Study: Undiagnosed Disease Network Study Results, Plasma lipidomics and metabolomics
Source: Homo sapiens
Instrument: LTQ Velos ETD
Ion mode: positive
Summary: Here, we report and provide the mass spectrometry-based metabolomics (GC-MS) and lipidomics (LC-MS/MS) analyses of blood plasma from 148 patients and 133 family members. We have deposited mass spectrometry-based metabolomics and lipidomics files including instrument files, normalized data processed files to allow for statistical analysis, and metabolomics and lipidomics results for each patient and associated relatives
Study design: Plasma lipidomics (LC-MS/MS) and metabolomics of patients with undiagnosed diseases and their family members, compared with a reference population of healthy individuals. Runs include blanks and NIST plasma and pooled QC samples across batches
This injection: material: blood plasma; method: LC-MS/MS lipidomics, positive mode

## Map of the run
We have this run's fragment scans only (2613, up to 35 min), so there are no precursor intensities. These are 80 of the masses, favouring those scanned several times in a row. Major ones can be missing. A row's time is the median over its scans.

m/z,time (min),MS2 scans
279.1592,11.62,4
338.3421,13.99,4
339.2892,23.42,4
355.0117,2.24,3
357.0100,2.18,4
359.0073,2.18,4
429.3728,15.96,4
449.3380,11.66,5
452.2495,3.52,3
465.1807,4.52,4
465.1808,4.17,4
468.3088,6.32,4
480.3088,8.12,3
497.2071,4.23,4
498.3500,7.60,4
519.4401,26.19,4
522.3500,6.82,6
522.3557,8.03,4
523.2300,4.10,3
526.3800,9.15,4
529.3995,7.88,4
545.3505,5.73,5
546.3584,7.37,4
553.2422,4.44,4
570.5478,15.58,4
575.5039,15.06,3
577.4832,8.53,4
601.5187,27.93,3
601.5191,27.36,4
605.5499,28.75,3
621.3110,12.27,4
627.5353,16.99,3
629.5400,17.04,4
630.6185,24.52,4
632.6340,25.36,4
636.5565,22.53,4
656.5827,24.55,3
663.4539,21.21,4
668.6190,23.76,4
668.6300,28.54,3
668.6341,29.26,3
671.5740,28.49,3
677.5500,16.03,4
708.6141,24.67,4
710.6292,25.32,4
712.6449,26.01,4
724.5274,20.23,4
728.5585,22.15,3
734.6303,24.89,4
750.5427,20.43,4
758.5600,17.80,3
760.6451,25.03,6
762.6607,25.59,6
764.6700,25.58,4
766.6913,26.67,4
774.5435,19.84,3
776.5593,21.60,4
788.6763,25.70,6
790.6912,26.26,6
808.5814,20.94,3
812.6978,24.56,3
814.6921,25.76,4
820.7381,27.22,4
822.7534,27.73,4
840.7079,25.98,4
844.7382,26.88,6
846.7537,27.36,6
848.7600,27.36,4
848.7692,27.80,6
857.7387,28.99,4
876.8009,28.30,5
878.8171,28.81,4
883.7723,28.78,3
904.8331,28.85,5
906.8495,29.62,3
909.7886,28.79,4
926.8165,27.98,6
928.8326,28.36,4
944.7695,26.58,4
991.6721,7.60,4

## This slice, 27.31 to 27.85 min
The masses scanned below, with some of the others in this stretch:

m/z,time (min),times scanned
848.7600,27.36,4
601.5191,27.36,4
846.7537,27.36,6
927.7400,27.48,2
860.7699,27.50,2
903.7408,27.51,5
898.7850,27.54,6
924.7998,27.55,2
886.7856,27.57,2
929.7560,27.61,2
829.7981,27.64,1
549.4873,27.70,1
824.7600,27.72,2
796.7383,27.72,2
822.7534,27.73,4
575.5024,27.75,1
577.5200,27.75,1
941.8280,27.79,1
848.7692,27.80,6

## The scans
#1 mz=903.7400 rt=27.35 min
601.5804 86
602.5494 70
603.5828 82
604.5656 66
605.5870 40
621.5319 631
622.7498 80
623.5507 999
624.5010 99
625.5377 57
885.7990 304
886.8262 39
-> Ion C57H100NaO6+, likely [M+Na]+ of C57H100O6; structure open. Likely class: Glycerolipids. This scan alone may not settle the call.
Peak formulas, by exact mass:
  601.5804 C37H77O5+

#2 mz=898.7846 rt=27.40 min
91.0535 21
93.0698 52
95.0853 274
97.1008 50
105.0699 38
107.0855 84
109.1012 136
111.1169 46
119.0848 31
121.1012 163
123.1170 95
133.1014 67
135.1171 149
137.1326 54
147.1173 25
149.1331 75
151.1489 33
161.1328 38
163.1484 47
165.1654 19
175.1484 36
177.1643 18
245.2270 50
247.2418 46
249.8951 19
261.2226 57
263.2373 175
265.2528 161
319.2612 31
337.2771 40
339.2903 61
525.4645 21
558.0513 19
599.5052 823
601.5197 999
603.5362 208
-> Elutes with scan 1, and together they fit one molecule, C57H100O6, as [M+Na]+ there and [M+NH4]+ here. Lipid: TG 54:5 (C57H100O6, [M+NH4]+). Sum composition; the individual chains are not resolved.
Peak formulas, by exact mass:
  93.0698 C7H9+
  95.0853 C7H11+
  97.1008 C7H13+
  107.0855 C8H11+
  109.1012 C8H13+
  111.1169 C8H15+
  121.1012 C9H13+
  123.1170 C9H15+
  133.1014 C10H13+
  135.1171 C10H15+
  137.1326 C10H17+
  149.1331 C11H17+
  163.1484 C12H19+
  245.2270 C18H29+
  247.2418 C18H31+
  261.2226 C18H29O+
  263.2373 C18H31O+
  265.2528 C18H33O+
  339.2903 C21H39O3+
  599.5052 C39H67O4+
  601.5197 C39H69O4+
  603.5362 C39H71O4+

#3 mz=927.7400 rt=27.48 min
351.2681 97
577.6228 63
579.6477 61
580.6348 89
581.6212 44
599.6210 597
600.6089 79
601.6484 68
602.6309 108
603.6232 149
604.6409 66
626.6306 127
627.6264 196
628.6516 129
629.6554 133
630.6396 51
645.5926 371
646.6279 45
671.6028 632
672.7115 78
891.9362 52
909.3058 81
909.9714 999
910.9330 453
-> Ion formula C59H100NaO6+; adduct and structure open. This scan alone may not settle the call.

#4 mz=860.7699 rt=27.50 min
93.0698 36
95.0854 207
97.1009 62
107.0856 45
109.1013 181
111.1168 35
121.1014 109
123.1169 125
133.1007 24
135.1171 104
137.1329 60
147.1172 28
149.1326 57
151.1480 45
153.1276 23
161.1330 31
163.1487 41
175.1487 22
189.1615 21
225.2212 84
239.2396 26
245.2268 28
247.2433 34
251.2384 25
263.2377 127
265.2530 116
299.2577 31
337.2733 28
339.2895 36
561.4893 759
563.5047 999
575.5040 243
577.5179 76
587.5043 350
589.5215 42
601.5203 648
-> [M+NH4]+ of TG 51:3, C54H98O6 (rule-based lipid annotation).
Peak formulas, by exact mass:
  95.0854 C7H11+
  97.1009 C7H13+
  107.0856 C8H11+
  109.1013 C8H13+
  121.1014 C9H13+
  123.1169 C9H15+
  135.1171 C10H15+
  137.1329 C10H17+
  149.1326 C11H17+
  151.1480 C11H19+
  163.1487 C12H19+
  225.2212 C15H29O+
  263.2377 C18H31O+
  265.2530 C18H33O+
  561.4893 C36H65O4+
  563.5047 C36H67O4+
  575.5040 C37H67O4+
  577.5179 C37H69O4+
  587.5043 C38H67O4+
  589.5215 C38H69O4+
  601.5203 C39H69O4+

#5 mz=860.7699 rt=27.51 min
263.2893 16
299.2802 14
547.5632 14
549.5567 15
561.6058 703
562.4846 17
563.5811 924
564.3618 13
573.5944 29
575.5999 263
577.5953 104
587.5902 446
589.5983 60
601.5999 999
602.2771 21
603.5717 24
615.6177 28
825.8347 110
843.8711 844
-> Best ion formula, uncertain: C54H102NO6+. This scan alone may not settle the call.

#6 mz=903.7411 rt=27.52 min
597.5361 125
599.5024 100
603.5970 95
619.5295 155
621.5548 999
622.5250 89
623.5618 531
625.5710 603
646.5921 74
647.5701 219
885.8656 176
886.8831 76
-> Comes out with scan 2, and together they fit one molecule, C57H100O6, as [M+NH4]+ there and [M+Na]+ here. The ion is then C57H100NaO6+.

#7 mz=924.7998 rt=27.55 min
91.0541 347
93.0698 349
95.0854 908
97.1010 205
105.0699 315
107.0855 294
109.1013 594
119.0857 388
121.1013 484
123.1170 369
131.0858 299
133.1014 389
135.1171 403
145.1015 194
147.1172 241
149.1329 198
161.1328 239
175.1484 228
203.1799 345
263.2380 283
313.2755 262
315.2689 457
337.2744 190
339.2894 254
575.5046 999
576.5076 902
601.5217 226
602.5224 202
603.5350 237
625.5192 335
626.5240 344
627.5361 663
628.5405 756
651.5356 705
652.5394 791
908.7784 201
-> Level 3: TG 56:6 | C59H102O6 | [M+NH4]+. Only the total of carbons and double bonds is known.
Peak formulas, by exact mass:
  91.0541 C7H7+
  93.0698 C7H9+
  95.0854 C7H11+
  97.1010 C7H13+
  105.0699 C8H9+
  107.0855 C8H11+
  109.1013 C8H13+
  119.0857 C9H11+
  121.1013 C9H13+
  123.1170 C9H15+
  131.0858 C10H11+
  133.1014 C10H13+
  135.1171 C10H15+
  145.1015 C11H13+
  147.1172 C11H15+
  149.1329 C11H17+
  161.1328 C12H17+
  175.1484 C13H19+
  203.1799 C15H23+
  263.2380 C18H31O+
  313.2755 C19H37O3+
  315.2689 C22H35O+
  337.2744 C21H37O3+
  339.2894 C21H39O3+
  575.5046 C37H67O4+
  601.5217 C39H69O4+
  603.5350 C39H71O4+
  625.5192 C41H69O4+
  626.5240 C41H70O4+•
  627.5361 C41H71O4+
  628.5405 C41H72O4+•
  651.5356 C43H71O4+
  652.5394 C43H72O4+•
  908.7784 C59H104O6+•

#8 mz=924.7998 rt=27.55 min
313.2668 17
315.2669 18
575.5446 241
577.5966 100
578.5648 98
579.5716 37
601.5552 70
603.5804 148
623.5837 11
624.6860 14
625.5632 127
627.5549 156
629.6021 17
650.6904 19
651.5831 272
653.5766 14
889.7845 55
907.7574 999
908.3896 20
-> Best ion formula, uncertain: C59H106NO6+.

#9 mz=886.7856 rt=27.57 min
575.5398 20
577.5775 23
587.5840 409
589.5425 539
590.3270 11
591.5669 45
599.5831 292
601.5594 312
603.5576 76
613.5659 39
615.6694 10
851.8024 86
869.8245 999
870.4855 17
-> Best ion formula, uncertain: C56H104NO6+.

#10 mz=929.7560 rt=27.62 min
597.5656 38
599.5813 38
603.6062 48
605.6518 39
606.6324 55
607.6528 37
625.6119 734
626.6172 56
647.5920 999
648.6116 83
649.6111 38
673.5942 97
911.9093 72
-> Appears at about the same time as scan 7, and the two masses fit one molecule, C59H102O6, as [M+NH4]+ there and [M+Na]+ here. That would make the ion C59H102NaO6+.
Peak formulas, by exact mass:
  625.6119 C40H81O4+
  647.5920 C40H80NaO4+
  673.5942 C47H77O2+

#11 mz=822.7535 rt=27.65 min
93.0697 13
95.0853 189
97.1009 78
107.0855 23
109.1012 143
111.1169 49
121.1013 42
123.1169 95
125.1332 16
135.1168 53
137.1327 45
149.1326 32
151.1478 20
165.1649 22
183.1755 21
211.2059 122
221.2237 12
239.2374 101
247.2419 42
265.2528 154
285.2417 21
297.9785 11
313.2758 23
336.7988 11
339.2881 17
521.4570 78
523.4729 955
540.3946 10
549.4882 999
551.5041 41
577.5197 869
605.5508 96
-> [M+NH4]+ of TG 48:1, C51H96O6 (rule-based lipid annotation). Only the total of carbons and double bonds is known.
Peak formulas, by exact mass:
  95.0853 C7H11+
  97.1009 C7H13+
  109.1012 C8H13+
  111.1169 C8H15+
  121.1013 C9H13+
  123.1169 C9H15+
  135.1168 C10H15+
  137.1327 C10H17+
  211.2059 C14H27O+
  239.2374 C16H31O+
  247.2419 C18H31+
  265.2528 C18H33O+
  521.4570 C33H61O4+
  523.4729 C33H63O4+
  549.4882 C35H65O4+
  551.5041 C35H67O4+
  577.5197 C37H69O4+
  605.5508 C39H73O4+

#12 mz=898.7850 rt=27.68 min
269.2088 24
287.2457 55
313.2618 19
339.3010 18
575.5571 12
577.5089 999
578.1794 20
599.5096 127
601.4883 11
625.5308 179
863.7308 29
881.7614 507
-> This mass peaks at the same time as that of scan 1, and together they fit one molecule, C57H100O6, as [M+Na]+ there and [M+NH4]+ here. That would make the ion C57H104NO6+.
Peak formulas, by exact mass:
  577.5089 C36H67NO4+•
  881.7614 C57H101O6+ (NH3 lost)

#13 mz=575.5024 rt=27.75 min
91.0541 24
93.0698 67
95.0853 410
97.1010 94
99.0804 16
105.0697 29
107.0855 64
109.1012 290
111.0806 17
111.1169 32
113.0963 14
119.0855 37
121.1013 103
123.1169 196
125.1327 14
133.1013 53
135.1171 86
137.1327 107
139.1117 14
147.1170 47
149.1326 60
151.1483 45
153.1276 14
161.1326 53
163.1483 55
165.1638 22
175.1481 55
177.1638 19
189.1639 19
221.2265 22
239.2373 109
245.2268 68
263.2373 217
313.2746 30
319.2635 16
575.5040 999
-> Ion C37H67O4+, likely [M+H-H2O]+ of C37H68O5; structure open.
Peak formulas, by exact mass:
  91.0541 C7H7+
  93.0698 C7H9+
  95.0853 C7H11+
  97.1010 C7H13+
  105.0697 C8H9+
  107.0855 C8H11+
  109.1012 C8H13+
  111.0806 C7H11O+
  111.1169 C8H15+
  119.0855 C9H11+
  121.1013 C9H13+
  123.1169 C9H15+
  133.1013 C10H13+
  135.1171 C10H15+
  137.1327 C10H17+
  147.1170 C11H15+
  149.1326 C11H17+
  151.1483 C11H19+
  161.1326 C12H17+
  163.1483 C12H19+
  165.1638 C12H21+
  175.1481 C13H19+
  177.1638 C13H21+
  189.1639 C14H21+
  221.2265 C16H29+
  239.2373 C16H31O+
  245.2268 C18H29+
  263.2373 C18H31O+
  313.2746 C19H37O3+
  575.5040 C37H67O4+ (precursor)

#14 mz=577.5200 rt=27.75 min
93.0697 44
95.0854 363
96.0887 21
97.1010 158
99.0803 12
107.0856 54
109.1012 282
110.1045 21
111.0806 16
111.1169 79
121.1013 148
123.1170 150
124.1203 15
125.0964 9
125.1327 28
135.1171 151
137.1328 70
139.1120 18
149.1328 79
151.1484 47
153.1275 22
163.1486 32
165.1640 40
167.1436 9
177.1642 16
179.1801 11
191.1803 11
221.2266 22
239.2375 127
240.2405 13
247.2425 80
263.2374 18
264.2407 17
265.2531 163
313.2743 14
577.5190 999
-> Ion formula C37H69O4+; adduct and structure open. Likely class: Glycerolipids.
Peak formulas, by exact mass:
  93.0697 C7H9+
  95.0854 C7H11+
  97.1010 C7H13+
  107.0856 C8H11+
  109.1012 C8H13+
  111.0806 C7H11O+
  111.1169 C8H15+
  121.1013 C9H13+
  123.1170 C9H15+
  125.1327 C9H17+
  135.1171 C10H15+
  137.1328 C10H17+
  139.1120 C9H15O+
  149.1328 C11H17+
  151.1484 C11H19+
  153.1275 C10H17O+
  163.1486 C12H19+
  165.1640 C12H21+
  177.1642 C13H21+
  221.2266 C16H29+
  239.2375 C16H31O+
  247.2425 C18H31+
  263.2374 C18H31O+
  265.2531 C18H33O+
  577.5190 C37H69O4+ (precursor)

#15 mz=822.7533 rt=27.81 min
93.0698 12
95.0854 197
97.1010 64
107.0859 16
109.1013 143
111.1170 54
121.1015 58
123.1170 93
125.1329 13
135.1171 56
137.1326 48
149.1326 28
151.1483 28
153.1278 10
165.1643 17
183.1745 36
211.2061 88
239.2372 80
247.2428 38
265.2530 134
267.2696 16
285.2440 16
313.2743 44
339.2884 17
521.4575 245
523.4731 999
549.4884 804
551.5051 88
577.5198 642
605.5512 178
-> [M+NH4]+ of TG 48:1, C51H96O6 (rule-based lipid annotation).
Peak formulas, by exact mass:
  95.0854 C7H11+
  97.1010 C7H13+
  109.1013 C8H13+
  111.1170 C8H15+
  121.1015 C9H13+
  123.1170 C9H15+
  135.1171 C10H15+
  137.1326 C10H17+
  211.2061 C14H27O+
  239.2372 C16H31O+
  265.2530 C18H33O+
  313.2743 C19H37O3+
  521.4575 C33H61O4+
  523.4731 C33H63O4+
  549.4884 C35H65O4+
  551.5051 C35H67O4+
  577.5198 C37H69O4+
  605.5512 C39H73O4+

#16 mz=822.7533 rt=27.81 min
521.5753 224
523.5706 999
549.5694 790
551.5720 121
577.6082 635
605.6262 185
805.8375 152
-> Best ion formula, uncertain: C51H100NO6+.

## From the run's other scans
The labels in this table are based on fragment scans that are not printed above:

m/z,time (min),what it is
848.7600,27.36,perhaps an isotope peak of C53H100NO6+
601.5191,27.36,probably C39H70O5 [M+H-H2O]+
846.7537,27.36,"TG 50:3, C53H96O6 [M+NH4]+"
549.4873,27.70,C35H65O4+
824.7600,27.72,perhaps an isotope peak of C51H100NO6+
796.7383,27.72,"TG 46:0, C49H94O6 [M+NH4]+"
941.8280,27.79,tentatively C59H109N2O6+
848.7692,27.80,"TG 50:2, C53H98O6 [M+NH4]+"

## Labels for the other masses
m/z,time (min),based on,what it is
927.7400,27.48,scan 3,probably C59H100NaO6+
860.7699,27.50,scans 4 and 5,"TG 51:3, C54H98O6 [M+NH4]+"
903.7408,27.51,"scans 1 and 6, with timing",probably [M+Na]+ of the molecule that gives 898.7850 (TG 54:5)
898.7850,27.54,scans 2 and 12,"TG 54:5, C57H100O6 [M+NH4]+"
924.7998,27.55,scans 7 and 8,"TG 56:6, C59H102O6 [M+NH4]+"
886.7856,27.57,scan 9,tentatively C56H104NO6+
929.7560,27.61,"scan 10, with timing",probably [M+Na]+ of the molecule that gives 924.7998 (TG 56:6)
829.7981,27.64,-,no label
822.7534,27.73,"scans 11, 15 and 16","TG 48:1, C51H96O6 [M+NH4]+"
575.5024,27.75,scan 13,probably C37H68O5 [M+H-H2O]+
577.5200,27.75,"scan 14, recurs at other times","C37H69O4+ (perhaps background, or a peak's tail)"

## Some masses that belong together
- At 27.54 min, 2 masses probably come from one molecule, TG 54:5 (C57H100O6): 898.7850 [M+NH4]+ and 903.7408 [M+Na]+.
- At 27.55 min, 2 masses probably come from one molecule, TG 56:6 (C59H102O6): 924.7998 [M+NH4]+ and 929.7560 [M+Na]+.